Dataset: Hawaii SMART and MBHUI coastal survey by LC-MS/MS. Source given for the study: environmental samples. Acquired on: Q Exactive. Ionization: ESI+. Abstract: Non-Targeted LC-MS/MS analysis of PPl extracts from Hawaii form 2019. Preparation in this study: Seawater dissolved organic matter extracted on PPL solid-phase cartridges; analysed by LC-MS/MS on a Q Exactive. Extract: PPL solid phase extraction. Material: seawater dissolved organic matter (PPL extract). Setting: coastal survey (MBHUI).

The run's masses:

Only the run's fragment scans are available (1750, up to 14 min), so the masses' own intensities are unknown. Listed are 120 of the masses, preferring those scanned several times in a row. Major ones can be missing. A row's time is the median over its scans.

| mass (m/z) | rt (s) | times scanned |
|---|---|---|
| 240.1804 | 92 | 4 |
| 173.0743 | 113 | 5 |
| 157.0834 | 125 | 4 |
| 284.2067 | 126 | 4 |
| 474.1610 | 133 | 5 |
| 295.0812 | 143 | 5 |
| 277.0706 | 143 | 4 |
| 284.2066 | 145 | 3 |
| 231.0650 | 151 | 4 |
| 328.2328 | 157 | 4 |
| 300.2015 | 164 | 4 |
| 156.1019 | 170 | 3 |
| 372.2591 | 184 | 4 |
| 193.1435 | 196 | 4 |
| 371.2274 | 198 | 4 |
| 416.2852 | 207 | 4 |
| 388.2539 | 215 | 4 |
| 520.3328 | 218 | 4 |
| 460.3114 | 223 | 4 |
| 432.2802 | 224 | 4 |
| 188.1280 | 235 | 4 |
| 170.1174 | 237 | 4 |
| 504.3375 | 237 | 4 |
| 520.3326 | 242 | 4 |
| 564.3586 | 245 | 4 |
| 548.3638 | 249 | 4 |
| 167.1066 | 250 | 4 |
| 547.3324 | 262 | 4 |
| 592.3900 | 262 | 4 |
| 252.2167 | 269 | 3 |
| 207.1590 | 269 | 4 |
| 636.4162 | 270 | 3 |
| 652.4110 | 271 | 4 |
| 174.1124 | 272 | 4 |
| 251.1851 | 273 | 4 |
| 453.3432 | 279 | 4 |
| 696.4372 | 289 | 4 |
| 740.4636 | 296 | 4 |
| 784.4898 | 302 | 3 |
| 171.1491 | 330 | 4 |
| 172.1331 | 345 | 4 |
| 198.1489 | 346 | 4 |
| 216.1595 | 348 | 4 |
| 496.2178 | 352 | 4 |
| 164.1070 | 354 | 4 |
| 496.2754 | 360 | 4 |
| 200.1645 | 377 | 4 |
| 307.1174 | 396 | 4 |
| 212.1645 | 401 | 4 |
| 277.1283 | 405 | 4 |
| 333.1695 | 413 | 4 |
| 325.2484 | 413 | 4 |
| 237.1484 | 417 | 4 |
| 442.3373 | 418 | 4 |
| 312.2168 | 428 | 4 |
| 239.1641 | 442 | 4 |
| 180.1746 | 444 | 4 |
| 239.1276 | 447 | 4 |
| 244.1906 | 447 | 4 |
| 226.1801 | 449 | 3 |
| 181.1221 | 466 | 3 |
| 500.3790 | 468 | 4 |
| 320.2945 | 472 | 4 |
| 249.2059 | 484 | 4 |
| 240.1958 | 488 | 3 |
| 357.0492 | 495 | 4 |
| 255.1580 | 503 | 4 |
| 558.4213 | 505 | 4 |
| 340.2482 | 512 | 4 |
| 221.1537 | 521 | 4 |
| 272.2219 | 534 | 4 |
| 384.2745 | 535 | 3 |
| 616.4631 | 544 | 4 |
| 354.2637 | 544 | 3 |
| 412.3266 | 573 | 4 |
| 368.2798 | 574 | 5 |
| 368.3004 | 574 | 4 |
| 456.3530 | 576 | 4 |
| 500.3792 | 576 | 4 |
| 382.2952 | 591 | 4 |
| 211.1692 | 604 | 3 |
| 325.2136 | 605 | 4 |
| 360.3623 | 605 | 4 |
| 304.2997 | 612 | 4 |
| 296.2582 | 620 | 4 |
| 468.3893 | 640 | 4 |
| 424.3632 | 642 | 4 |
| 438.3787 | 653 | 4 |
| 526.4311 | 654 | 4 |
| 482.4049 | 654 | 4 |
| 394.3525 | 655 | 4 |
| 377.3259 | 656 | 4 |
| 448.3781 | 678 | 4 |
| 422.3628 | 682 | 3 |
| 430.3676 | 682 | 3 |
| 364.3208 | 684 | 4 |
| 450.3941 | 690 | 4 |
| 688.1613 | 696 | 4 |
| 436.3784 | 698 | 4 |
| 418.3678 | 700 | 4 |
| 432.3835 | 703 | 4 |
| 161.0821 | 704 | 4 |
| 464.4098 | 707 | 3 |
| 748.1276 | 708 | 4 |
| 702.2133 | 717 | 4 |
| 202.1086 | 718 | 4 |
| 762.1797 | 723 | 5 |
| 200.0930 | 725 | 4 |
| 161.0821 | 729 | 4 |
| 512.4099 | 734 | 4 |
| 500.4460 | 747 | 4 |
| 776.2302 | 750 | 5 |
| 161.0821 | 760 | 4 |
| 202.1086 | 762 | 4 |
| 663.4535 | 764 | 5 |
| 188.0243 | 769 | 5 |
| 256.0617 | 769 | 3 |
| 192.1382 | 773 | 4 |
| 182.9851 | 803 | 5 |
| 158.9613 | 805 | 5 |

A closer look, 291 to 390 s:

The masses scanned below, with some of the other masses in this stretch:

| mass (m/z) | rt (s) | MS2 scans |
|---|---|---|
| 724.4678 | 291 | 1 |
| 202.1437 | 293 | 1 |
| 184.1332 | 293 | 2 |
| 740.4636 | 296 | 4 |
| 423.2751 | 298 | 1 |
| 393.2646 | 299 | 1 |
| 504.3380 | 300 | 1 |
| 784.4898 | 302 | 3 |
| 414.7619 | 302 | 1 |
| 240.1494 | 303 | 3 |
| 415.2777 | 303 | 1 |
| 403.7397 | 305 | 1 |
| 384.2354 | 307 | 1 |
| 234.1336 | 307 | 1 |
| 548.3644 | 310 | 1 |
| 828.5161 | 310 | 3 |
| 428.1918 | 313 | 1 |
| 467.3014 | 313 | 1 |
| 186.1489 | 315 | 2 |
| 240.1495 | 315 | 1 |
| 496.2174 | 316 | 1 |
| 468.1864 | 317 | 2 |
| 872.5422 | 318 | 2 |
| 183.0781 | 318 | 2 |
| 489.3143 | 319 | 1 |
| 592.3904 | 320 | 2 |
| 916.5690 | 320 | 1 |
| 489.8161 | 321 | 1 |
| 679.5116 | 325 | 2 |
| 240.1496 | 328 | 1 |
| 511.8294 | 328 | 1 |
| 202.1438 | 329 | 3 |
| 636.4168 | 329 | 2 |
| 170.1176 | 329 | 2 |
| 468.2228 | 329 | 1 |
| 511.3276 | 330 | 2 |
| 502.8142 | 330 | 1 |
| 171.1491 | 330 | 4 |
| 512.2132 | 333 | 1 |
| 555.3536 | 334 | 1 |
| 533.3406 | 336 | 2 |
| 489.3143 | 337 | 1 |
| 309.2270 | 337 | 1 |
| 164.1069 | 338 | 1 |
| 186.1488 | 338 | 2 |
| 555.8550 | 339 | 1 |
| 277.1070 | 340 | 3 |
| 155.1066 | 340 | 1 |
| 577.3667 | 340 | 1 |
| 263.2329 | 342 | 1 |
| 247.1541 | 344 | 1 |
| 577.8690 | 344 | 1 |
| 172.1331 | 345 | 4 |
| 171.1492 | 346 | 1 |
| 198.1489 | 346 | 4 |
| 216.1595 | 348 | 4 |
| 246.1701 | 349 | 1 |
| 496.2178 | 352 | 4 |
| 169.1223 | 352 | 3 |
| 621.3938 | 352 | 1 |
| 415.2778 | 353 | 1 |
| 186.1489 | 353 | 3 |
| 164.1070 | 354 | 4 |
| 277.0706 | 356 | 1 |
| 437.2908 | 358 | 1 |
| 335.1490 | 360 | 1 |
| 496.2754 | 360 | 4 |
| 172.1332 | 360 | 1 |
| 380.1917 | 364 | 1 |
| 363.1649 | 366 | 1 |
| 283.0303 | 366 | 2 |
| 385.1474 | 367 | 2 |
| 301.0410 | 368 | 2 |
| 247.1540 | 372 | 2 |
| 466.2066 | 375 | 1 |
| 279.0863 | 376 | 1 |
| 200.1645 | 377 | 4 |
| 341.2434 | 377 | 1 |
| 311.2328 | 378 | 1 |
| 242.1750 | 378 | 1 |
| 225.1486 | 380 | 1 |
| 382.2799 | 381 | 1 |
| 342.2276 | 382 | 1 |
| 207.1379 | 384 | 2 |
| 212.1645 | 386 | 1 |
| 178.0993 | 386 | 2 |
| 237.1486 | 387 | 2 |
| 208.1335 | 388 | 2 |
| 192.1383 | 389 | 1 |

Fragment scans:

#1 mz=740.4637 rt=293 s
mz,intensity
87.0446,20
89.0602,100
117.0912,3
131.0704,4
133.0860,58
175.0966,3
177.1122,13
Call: [M+NH4]+ of C32H66O17, probably HO-PEG16-OH, OCCOCCOCCOCCOCCOCCOCCOCCOCCOCCOCCOCCOCCOCCOCCOCCO. Likely class: Organooxygen compounds.
Candidates for C32H66O17 [M+NH4]+, with the chance of each:
- HO-PEG16-OH, OCCOCCOCCOCCOCCOCCOCCOCCOCCOCCOCCOCCOCCOCCOCCOCCO, p=0.84
- something else, p=0.16
Peak assignments:
- 177.1122 C8H17O4+
- 133.0860 C6H13O3+
- 131.0704 C6H11O3+
- 89.0602 C4H9O2+
- 87.0446 C4H7O2+

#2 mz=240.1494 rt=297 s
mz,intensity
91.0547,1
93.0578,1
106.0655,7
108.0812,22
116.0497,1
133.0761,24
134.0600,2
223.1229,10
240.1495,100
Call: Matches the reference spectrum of Ditolylguanidine. Formula C15H17N3, ion [M+H]+, structure Cc1ccccc1NC(=N)Nc1ccccc1C. Class: Benzene and substituted derivatives.
Peak assignments:
- 240.1495 C15H18N3+ precursor
- 223.1229 C15H15N2+
- 133.0761 C8H9N2+
- 116.0497 C8H6N+
- 108.0812 C7H10N+
- 106.0655 C7H8N+
- 91.0547 C7H7+

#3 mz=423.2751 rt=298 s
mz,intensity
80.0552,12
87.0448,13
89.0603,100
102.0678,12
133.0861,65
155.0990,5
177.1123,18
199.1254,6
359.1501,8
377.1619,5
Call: Formula candidates: C24H39O6+, score 0.16. Small ions: 133.0861 C6H13O3+, 89.0603 C4H9O2+, 87.0448 C4H7O2+.

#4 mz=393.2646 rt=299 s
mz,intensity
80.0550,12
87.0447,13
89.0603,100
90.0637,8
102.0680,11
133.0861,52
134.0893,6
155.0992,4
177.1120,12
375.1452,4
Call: Small ions: 133.0861 C6H13O3+, 89.0603 C4H9O2+, 87.0447 C4H7O2+.

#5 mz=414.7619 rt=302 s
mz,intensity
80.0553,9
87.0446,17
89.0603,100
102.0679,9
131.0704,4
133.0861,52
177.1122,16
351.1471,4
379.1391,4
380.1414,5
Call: Small ions: 133.0861 C6H13O3+, 89.0603 C4H9O2+, 87.0446 C4H7O2+.

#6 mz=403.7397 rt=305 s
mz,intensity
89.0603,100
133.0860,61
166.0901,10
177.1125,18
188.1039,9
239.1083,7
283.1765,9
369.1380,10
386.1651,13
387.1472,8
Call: Small ions: 133.0860 C6H13O3+, 89.0603 C4H9O2+.

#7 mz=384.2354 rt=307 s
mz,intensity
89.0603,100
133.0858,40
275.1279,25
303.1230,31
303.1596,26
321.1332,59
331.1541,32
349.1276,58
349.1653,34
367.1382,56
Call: Small ions: 89.0603 C4H9O2+.

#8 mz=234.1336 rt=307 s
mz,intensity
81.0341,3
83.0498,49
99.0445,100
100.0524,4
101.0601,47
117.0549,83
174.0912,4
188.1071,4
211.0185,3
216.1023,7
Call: Likely formula C10H16O5 ([M+NH4]+, ion C10H20NO5+).
Peak assignments:
- 117.0549 C5H9O3+
- 101.0601 C5H9O2+
- 99.0445 C5H7O2+
- 83.0498 C5H7O+

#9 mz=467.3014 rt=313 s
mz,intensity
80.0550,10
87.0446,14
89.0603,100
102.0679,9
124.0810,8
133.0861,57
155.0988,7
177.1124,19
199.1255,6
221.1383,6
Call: Formula candidates: C26H43O7+, score 0.11. Small ions: 133.0861 C6H13O3+, 89.0603 C4H9O2+, 87.0446 C4H7O2+.

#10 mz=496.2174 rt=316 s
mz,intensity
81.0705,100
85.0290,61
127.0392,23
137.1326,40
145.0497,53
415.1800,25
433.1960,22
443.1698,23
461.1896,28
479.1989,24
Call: Best ion formula, uncertain: C24H34NO10+.
Peak assignments:
- 433.1960 C19H31NO10+•
- 145.0497 C6H9O4+
- 137.1326 C10H17+
- 127.0392 C6H7O3+
- 85.0290 C4H5O2+
- 81.0705 C6H9+

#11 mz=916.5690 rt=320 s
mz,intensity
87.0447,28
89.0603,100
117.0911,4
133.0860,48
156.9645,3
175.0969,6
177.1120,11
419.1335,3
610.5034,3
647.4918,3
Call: [M+NH4]+ of C40H82O21, probably OCCOCCOCCOCCOCCOCCOCCOCCOCCOCCOCCOCCOCCOCCOCCOCCOCCOCCOCCOCCO. Likely class: Organooxygen compounds.
Candidates for C40H82O21 [M+NH4]+, with the chance of each:
- OCCOCCOCCOCCOCCOCCOCCOCCOCCOCCOCCOCCOCCOCCOCCOCCOCCOCCOCCOCCO, p=0.76
- something else, p=0.24
Peak assignments:
- 177.1120 C8H17O4+
- 175.0969 C8H15O4+
- 133.0860 C6H13O3+
- 89.0603 C4H9O2+
- 87.0447 C4H7O2+

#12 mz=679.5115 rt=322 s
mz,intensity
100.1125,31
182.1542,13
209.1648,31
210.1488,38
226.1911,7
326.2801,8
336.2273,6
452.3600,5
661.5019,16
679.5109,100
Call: Tentatively O=C1CCCCC(=O)NCCCCCCNC(=O)CCCCC(=O)NCCCCCCNC(=O)CCCCC(=O)NCCCCCCN1 or a related isomer (C36H66N6O6, [M+H]+). Likely class: Lactams.
Candidates for C36H66N6O6 [M+H]+, with the chance of each:
- O=C1CCCCC(=O)NCCCCCCNC(=O)CCCCC(=O)NCCCCCCNC(=O)CCCCC(=O)NCCCCCCN1, p=0.35
- something else, p=0.65
Peak assignments:
- 679.5109 C36H67N6O6+ precursor
- 661.5019 C36H65N6O5+
- 452.3600 C24H46N5O3+
- 210.1488 C12H20NO2+
- 209.1648 C12H21N2O+
- 182.1542 C11H20NO+
- 100.1125 C6H14N+

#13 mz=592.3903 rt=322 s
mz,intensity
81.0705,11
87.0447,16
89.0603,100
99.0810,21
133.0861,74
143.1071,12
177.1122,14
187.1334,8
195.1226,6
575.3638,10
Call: Likely formula C26H54O13 ([M+NH4]+, ion C26H58NO13+). Likely class: Organooxygen compounds.
Peak assignments:
- 575.3638 C26H55O13+
- 195.1226 C8H19O5+
- 187.1334 C10H19O3+
- 177.1122 C8H17O4+
- 143.1071 C8H15O2+
- 133.0861 C6H13O3+
- 99.0810 C6H11O+
- 89.0603 C4H9O2+
- 87.0447 C4H7O2+
- 81.0705 C6H9+

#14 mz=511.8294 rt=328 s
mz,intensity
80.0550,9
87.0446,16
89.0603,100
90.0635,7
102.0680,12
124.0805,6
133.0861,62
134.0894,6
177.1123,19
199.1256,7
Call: Small ions: 133.0861 C6H13O3+, 89.0603 C4H9O2+, 87.0446 C4H7O2+.

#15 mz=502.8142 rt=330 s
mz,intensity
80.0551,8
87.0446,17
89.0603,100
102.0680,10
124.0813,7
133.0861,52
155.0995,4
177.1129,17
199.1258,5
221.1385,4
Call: Small ions: 133.0861 C6H13O3+, 89.0603 C4H9O2+, 87.0446 C4H7O2+.

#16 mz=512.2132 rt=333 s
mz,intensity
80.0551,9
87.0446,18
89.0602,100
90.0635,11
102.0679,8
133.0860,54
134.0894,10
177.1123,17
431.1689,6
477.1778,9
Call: Likely formula C24H30O11 ([M+NH4]+, ion C24H34NO11+).
Peak assignments:
- 477.1778 C24H29O10+
- 177.1123 C8H17O4+
- 133.0860 C6H13O3+
- 89.0602 C4H9O2+
- 87.0446 C4H7O2+

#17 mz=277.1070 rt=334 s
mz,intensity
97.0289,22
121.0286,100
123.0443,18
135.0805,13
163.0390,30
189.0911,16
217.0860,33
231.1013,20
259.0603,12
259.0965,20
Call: Likely formula C15H16O5 ([M+H]+, ion C15H17O5+).
Peak assignments:
- 259.0965 C15H15O4+
- 231.1013 C14H15O3+
- 217.0860 C13H13O3+
- 189.0911 C12H13O2+
- 163.0390 C9H7O3+
- 135.0805 C9H11O+
- 123.0443 C7H7O2+
- 121.0286 C7H5O2+
- 97.0289 C5H5O2+

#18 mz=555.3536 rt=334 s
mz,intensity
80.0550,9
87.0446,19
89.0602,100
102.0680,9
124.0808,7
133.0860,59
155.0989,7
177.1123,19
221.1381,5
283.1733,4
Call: Small ions: 133.0860 C6H13O3+, 89.0602 C4H9O2+, 87.0446 C4H7O2+.

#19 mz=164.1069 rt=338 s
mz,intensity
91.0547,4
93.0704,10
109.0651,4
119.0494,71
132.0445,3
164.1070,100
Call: The ion is C10H14NO+. Likely class: Benzene and substituted derivatives.
Peak assignments:
- 164.1070 C10H14NO+ precursor
- 119.0494 C8H7O+
- 109.0651 C7H9O+
- 93.0704 C7H9+
- 91.0547 C7H7+

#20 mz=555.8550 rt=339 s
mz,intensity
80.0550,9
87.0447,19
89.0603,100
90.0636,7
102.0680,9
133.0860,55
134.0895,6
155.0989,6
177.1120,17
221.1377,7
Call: Small ions: 133.0860 C6H13O3+, 89.0603 C4H9O2+, 87.0447 C4H7O2+.

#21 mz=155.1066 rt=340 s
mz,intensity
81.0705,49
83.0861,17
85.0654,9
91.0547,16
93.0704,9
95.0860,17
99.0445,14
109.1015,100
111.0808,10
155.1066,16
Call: The ion is C9H15O2+.
Peak assignments:
- 155.1066 C9H15O2+ precursor
- 111.0808 C7H11O+
- 109.1015 C8H13+
- 99.0445 C5H7O2+
- 95.0860 C7H11+
- 93.0704 C7H9+
- 91.0547 C7H7+
- 85.0654 C5H9O+
- 83.0861 C6H11+
- 81.0705 C6H9+

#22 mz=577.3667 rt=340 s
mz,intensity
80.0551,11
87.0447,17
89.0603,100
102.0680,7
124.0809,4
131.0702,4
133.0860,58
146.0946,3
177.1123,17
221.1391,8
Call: Small ions: 133.0860 C6H13O3+, 89.0603 C4H9O2+, 87.0447 C4H7O2+.

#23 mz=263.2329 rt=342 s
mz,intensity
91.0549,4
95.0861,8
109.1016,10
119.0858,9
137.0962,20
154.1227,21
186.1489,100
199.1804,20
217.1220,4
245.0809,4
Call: Formula candidates: C13H31N2O3+, score 0.27.

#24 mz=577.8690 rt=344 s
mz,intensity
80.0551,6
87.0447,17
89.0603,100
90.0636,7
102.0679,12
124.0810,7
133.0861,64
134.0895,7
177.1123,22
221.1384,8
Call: Small ions: 133.0861 C6H13O3+, 89.0603 C4H9O2+, 87.0447 C4H7O2+.

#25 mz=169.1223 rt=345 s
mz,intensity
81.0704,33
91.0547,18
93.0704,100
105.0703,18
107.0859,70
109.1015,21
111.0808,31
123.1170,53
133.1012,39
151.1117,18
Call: Likely formula C10H16O2 ([M+H]+, ion C10H17O2+).
Peak assignments:
- 151.1117 C10H15O+
- 133.1012 C10H13+
- 123.1170 C9H15+
- 111.0808 C7H11O+
- 109.1015 C8H13+
- 107.0859 C8H11+
- 105.0703 C8H9+
- 93.0704 C7H9+
- 91.0547 C7H7+
- 81.0704 C6H9+

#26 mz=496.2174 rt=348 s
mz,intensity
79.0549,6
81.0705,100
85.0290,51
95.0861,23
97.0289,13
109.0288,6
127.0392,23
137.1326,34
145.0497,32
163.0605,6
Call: Best formula C24H30O10 as [M+NH4]+; not identified further.
Peak assignments:
- 163.0605 C6H11O5+
- 145.0497 C6H9O4+
- 137.1326 C10H17+
- 127.0392 C6H7O3+
- 109.0288 C6H5O2+
- 97.0289 C5H5O2+
- 95.0861 C7H11+
- 85.0290 C4H5O2+
- 81.0705 C6H9+
- 79.0549 C6H7+

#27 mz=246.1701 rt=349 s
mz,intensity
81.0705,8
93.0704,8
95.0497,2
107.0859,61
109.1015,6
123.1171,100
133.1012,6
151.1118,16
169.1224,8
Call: The ion is C12H24NO4+. Likely class: Prenol lipids.
Peak assignments:
- 169.1224 C10H17O2+
- 151.1118 C10H15O+
- 133.1012 C10H13+
- 123.1171 C9H15+
- 109.1015 C8H13+
- 107.0859 C8H11+
- 93.0704 C7H9+
- 81.0705 C6H9+

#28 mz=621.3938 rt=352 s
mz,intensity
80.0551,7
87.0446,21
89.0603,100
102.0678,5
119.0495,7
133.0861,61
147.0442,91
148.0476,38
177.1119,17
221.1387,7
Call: Small ions: 133.0861 C6H13O3+, 89.0603 C4H9O2+, 87.0446 C4H7O2+.

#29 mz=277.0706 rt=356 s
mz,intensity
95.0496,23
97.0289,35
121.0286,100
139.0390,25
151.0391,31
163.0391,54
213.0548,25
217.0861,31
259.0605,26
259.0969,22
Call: The ion is C14H13O6+.
Peak assignments:
- 259.0605 C14H11O5+
- 213.0548 C13H9O3+
- 163.0391 C9H7O3+
- 151.0391 C8H7O3+
- 139.0390 C7H7O3+
- 121.0286 C7H5O2+
- 97.0289 C5H5O2+
- 95.0496 C6H7O+

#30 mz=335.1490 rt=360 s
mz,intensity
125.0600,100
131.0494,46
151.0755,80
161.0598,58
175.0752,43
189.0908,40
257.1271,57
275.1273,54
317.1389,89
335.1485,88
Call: The ion is C18H23O6+.
Peak assignments:
- 335.1485 C18H23O6+ precursor
- 317.1389 C18H21O5+
- 189.0908 C12H13O2+
- 175.0752 C11H11O2+
- 161.0598 C10H9O2+
- 151.0755 C9H11O2+
- 131.0494 C9H7O+
- 125.0600 C7H9O2+

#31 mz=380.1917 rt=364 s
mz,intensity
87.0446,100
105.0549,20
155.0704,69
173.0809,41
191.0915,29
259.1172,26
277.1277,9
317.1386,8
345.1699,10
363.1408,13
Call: [M+NH4]+ of C16H26O9; best candidate, uncertain: CC(O)CC(=O)OC(C)CC(=O)OC(C)CC(=O)OC(C)CC(=O)O. Likely class: Carboxylic acids and derivatives.
Candidates for C16H26O9 [M+NH4]+, with the chance of each:
- CC(O)CC(=O)OC(C)CC(=O)OC(C)CC(=O)OC(C)CC(=O)O, p=0.70
- something else, p=0.30
Peak assignments:
- 191.0915 C8H15O5+
- 173.0809 C8H13O4+
- 155.0704 C8H11O3+
- 105.0549 C4H9O3+
- 87.0446 C4H7O2+

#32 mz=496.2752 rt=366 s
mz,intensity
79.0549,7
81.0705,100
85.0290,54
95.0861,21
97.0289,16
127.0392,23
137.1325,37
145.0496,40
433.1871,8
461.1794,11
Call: Tentatively Jasminoside N, CC(C)=CCCC(C)=CCOC1OC(COC2OC(CO)C(O)C(O)C2O)C(O)C(O)C1O or a related isomer (C22H38O11, [M+NH4]+).
Candidates for C22H38O11 [M+NH4]+, with the chance of each:
- Jasminoside N, CC(C)=CCCC(C)=CCOC1OC(COC2OC(CO)C(O)C(O)C2O)C(O)C(O)C1O, p=0.12
- C=CC(C)(CCC=C(C)C)OC1OC(CO)C(OC2OC(CO)C(O)C(O)C2O)C(O)C1O, p=0.09
- CC(C)=CCCC(C)=CCOC1OC(CO)C(OC2OC(CO)C(O)C(O)C2O)C(O)C1O, p=0.06
- C=CC(C)(CCC=C(C)C)OC1OC(COC2OC(CO)C(O)C(O)C2O)C(O)C(O)C1O (in silico), p=0.03
- something else, p=0.70
Peak assignments:
- 145.0496 C6H9O4+
- 137.1325 C10H17+
- 127.0392 C6H7O3+
- 97.0289 C5H5O2+
- 95.0861 C7H11+
- 85.0290 C4H5O2+
- 81.0705 C6H9+
- 79.0549 C6H7+

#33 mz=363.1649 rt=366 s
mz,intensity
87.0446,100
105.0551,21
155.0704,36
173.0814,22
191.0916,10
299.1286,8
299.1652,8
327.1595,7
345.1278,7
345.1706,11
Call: Appears at about the same time as scan 31, and the two masses fit one molecule, C16H26O9, as [M+NH4]+ there and [M+H]+ here. The ion is then C16H27O9+.
Candidates for C16H26O9 [M+H]+, with the chance of each:
- CC(O)CC(=O)OC(C)CC(=O)OC(C)CC(=O)OC(C)CC(=O)O, p=0.50
- something else, p=0.50
Peak assignments:
- 191.0916 C8H15O5+
- 173.0814 C8H13O4+
- 155.0704 C8H11O3+
- 105.0551 C4H9O3+
- 87.0446 C4H7O2+

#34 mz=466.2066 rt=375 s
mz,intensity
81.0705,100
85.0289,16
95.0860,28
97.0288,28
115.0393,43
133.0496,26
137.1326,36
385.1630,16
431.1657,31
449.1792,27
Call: Best ion formula, uncertain: C23H32NO9+.
Peak assignments:
- 137.1326 C10H17+
- 133.0496 C5H9O4+
- 115.0393 C5H7O3+
- 97.0288 C5H5O2+
- 95.0860 C7H11+
- 85.0289 C4H5O2+
- 81.0705 C6H9+

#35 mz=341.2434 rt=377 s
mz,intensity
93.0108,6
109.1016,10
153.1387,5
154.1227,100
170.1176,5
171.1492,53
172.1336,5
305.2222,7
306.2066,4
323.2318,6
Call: Likely formula C18H32N2O4 ([M+H]+, ion C18H33N2O4+).
Peak assignments:
- 306.2066 C18H28NO3+
- 172.1336 C9H18NO2+
- 171.1492 C9H19N2O+
- 170.1176 C9H16NO2+
- 154.1227 C9H16NO+
- 153.1387 C9H17N2+
- 109.1016 C8H13+

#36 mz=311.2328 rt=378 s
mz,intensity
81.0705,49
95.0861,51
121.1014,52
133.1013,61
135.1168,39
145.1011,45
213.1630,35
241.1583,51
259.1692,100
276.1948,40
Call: Small ions: 135.1168 C10H15+, 133.1013 C10H13+, 121.1014 C9H13+, 95.0861 C7H11+, 81.0705 C6H9+.

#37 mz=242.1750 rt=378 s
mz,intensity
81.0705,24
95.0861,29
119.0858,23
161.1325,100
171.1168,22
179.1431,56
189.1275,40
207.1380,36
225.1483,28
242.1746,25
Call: The ion is C13H24NO3+.
Peak assignments:
- 242.1746 C13H24NO3+ precursor
- 225.1483 C13H21O3+
- 207.1380 C13H19O2+
- 189.1275 C13H17O+
- 179.1431 C12H19O+
- 171.1168 C13H15+
- 161.1325 C12H17+
- 119.0858 C9H11+
- 95.0861 C7H11+
- 81.0705 C6H9+

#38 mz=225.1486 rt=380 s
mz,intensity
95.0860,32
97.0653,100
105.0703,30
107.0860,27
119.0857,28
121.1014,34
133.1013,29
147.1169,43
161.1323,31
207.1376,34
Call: The ion is C13H21O3+.
Peak assignments:
- 207.1376 C13H19O2+
- 161.1323 C12H17+
- 147.1169 C11H15+
- 133.1013 C10H13+
- 121.1014 C9H13+
- 119.0857 C9H11+
- 107.0860 C8H11+
- 105.0703 C8H9+
- 97.0653 C6H9O+
- 95.0860 C7H11+

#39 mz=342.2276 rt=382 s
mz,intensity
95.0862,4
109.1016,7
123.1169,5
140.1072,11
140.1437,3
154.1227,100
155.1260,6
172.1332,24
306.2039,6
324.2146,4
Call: Likely formula C18H31NO5 ([M+H]+, ion C18H32NO5+).
Candidates for C18H31NO5 [M+H]+, with the chance of each:
- O=C(O)CCCCCCCC(=O)NCC1(CC(=O)O)CCCCC1 (in silico), p=0.12
- something else, p=0.88
Peak assignments:
- 172.1332 C9H18NO2+
- 154.1227 C9H16NO+
- 140.1072 C8H14NO+
- 123.1169 C9H15+
- 109.1016 C8H13+
- 95.0862 C7H11+

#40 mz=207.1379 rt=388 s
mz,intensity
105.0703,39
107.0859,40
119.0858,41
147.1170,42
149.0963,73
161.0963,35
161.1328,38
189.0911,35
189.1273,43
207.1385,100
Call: Likely formula C13H18O2 ([M+H]+, ion C13H19O2+).
Candidates for C13H18O2 [M+H]+, with the chance of each:
- 4-Oxo-b-ionone, CC(=O)C=CC1=C(C)C(=O)CCC1(C)C, p=0.07
- CC1=CCC2(O1)C(C)=CC(=O)CC2(C)C, p=0.06
- 3,5,5-trimethyl-4-[(E)-3-oxobut-1-enyl]cyclohex-3-en-1-one, CC(=O)C=CC1=C(C)CC(=O)CC1(C)C, p=0.05
- something else, p=0.82
Peak assignments:
- 207.1385 C13H19O2+ precursor
- 189.1273 C13H17O+
- 161.1328 C12H17+
- 161.0963 C11H13O+
- 149.0963 C10H13O+
- 147.1170 C11H15+
- 119.0858 C9H11+
- 107.0859 C8H11+
- 105.0703 C8H9+

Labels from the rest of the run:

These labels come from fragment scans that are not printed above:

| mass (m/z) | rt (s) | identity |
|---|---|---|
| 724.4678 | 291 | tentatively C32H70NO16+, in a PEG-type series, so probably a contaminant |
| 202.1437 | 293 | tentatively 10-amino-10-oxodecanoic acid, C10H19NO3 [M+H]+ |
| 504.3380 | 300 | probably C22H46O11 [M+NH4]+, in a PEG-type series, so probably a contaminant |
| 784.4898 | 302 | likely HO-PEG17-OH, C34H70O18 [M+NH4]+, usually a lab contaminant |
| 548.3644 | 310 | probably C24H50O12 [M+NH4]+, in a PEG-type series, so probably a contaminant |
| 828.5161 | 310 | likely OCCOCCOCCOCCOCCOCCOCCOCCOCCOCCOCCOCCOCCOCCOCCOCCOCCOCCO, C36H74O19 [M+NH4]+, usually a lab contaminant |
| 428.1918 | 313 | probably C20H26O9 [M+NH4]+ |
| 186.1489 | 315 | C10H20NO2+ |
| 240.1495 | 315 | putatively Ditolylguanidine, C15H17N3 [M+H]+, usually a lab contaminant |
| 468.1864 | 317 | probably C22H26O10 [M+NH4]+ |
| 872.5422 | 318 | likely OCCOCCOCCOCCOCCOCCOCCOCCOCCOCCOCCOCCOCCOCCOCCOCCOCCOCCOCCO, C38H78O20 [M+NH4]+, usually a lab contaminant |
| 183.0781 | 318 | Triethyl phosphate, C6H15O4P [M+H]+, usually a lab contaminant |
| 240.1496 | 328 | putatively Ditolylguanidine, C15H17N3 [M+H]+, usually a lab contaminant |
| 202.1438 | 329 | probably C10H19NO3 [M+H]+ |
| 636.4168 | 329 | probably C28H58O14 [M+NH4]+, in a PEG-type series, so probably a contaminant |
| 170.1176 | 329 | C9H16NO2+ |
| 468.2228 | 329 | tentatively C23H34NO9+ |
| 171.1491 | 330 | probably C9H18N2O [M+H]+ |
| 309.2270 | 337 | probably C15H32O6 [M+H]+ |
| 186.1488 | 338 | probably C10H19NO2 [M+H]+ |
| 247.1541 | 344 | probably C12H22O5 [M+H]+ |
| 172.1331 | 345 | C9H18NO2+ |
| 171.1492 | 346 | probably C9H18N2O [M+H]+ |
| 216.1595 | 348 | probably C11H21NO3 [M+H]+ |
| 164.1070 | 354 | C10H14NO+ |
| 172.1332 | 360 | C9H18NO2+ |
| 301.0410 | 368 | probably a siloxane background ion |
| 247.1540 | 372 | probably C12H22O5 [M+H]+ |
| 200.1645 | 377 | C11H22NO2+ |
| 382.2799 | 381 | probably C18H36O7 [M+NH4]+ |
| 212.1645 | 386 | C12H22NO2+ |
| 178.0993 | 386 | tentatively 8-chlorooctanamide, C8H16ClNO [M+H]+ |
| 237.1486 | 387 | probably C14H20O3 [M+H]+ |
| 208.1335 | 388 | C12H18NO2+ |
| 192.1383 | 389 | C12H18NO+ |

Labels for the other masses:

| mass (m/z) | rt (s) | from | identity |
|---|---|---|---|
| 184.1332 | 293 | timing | probably [M+H-H2O]+ of the molecule that gives 202.1437 (tentatively 10-amino-10-oxodecanoic acid) |
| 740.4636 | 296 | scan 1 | likely HO-PEG16-OH, C32H66O17 [M+NH4]+, usually a lab contaminant |
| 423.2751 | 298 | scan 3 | unlabelled |
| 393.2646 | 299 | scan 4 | unlabelled |
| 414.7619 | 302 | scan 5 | unlabelled |
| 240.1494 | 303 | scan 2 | putatively Ditolylguanidine, C15H17N3 [M+H]+, usually a lab contaminant |
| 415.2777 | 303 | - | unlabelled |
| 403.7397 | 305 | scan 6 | unlabelled |
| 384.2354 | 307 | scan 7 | unlabelled |
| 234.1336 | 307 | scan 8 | probably C10H16O5 [M+NH4]+ |
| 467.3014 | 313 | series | probably a PEG-type polymer or detergent, in a series with steps of C2H4O |
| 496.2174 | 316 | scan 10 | tentatively C24H34NO10+ |
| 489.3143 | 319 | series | probably a PEG-type polymer or detergent, in a series with steps of C2H4O |
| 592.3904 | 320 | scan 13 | probably C26H54O13 [M+NH4]+, in a PEG-type series, so probably a contaminant |
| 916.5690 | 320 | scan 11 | likely OCCOCCOCCOCCOCCOCCOCCOCCOCCOCCOCCOCCOCCOCCOCCOCCOCCOCCOCCOCCO, C40H82O21 [M+NH4]+, usually a lab contaminant |
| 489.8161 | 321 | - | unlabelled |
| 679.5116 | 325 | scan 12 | tentatively O=C1CCCCC(=O)NCCCCCCNC(=O)CCCCC(=O)NCCCCCCNC(=O)CCCCC(=O)NCCCCCCN1 or an isomer, C36H66N6O6 [M+H]+, usually a lab contaminant |
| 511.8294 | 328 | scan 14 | unlabelled |
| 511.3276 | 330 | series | probably a PEG-type polymer or detergent, in a series with steps of C2H4O |
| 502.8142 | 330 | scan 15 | unlabelled |
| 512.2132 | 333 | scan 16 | probably C24H30O11 [M+NH4]+ |
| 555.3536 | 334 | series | probably a PEG-type polymer or detergent, in a series with steps of C2H4O |
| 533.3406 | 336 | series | probably a PEG-type polymer or detergent, in a series with steps of C2H4O |
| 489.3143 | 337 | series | probably a PEG-type polymer or detergent, in a series with steps of C2H4O |
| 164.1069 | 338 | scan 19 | C10H14NO+ |
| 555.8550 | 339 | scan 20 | unlabelled |
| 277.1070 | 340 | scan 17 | probably C15H16O5 [M+H]+ |
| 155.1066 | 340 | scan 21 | C9H15O2+ |
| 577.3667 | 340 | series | probably a PEG-type polymer or detergent, in a series with steps of C2H4O |
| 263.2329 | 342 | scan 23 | unlabelled |
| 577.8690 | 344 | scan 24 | unlabelled |
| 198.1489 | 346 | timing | probably [M+H-H2O]+ of the molecule that gives 216.1595 (C11H21NO3) |
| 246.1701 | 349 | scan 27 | C12H24NO4+ |
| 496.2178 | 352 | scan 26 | probably C24H30O10 [M+NH4]+ |
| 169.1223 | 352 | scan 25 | probably C10H16O2 [M+H]+ |
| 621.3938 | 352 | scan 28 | unlabelled |
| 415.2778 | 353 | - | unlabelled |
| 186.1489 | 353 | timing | probably [M+NH4]+ of the molecule that gives 169.1223 (C10H16O2) |
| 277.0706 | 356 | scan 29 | C14H13O6+ |
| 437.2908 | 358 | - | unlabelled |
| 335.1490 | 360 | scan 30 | C18H23O6+ |
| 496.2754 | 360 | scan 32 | tentatively Jasminoside N or an isomer, C22H38O11 [M+NH4]+ |
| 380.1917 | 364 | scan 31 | tentatively CC(O)CC(=O)OC(C)CC(=O)OC(C)CC(=O)OC(C)CC(=O)O, C16H26O9 [M+NH4]+ |
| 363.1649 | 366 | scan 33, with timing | probably [M+H]+ of the molecule that gives 380.1917 (C16H26O9) |
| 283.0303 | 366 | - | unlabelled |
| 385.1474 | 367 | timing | probably [M+Na]+ of the molecule that gives 380.1917 (C16H26O9) |
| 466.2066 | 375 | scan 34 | tentatively C23H32NO9+ |
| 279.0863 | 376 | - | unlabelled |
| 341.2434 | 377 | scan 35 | probably C18H32N2O4 [M+H]+ |
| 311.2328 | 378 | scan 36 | unlabelled |
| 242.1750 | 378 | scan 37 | C13H24NO3+ |
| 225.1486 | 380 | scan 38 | C13H21O3+ |
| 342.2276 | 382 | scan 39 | probably C18H31NO5 [M+H]+ |
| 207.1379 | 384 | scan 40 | probably C13H18O2 [M+H]+ |

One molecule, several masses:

- At 293 s, 2 masses probably come from one molecule, tentatively 10-amino-10-oxodecanoic acid (C10H19NO3): 202.1437 [M+H]+ and 184.1332 [M+H-H2O]+.
- At 348 s, 2 masses probably come from one molecule, C11H21NO3: 216.1595 [M+H]+ and 198.1489 [M+H-H2O]+.
- At 352 s, 2 masses probably come from one molecule, C10H16O2: 169.1223 [M+H]+ and 186.1489 [M+NH4]+.
- At 364 s, 3 masses probably come from one molecule, tentatively CC(O)CC(=O)OC(C)CC(=O)OC(C)CC(=O)OC(C)CC(=O)O (C16H26O9): 380.1917 [M+NH4]+, 363.1649 [M+H]+ and 385.1474 [M+Na]+.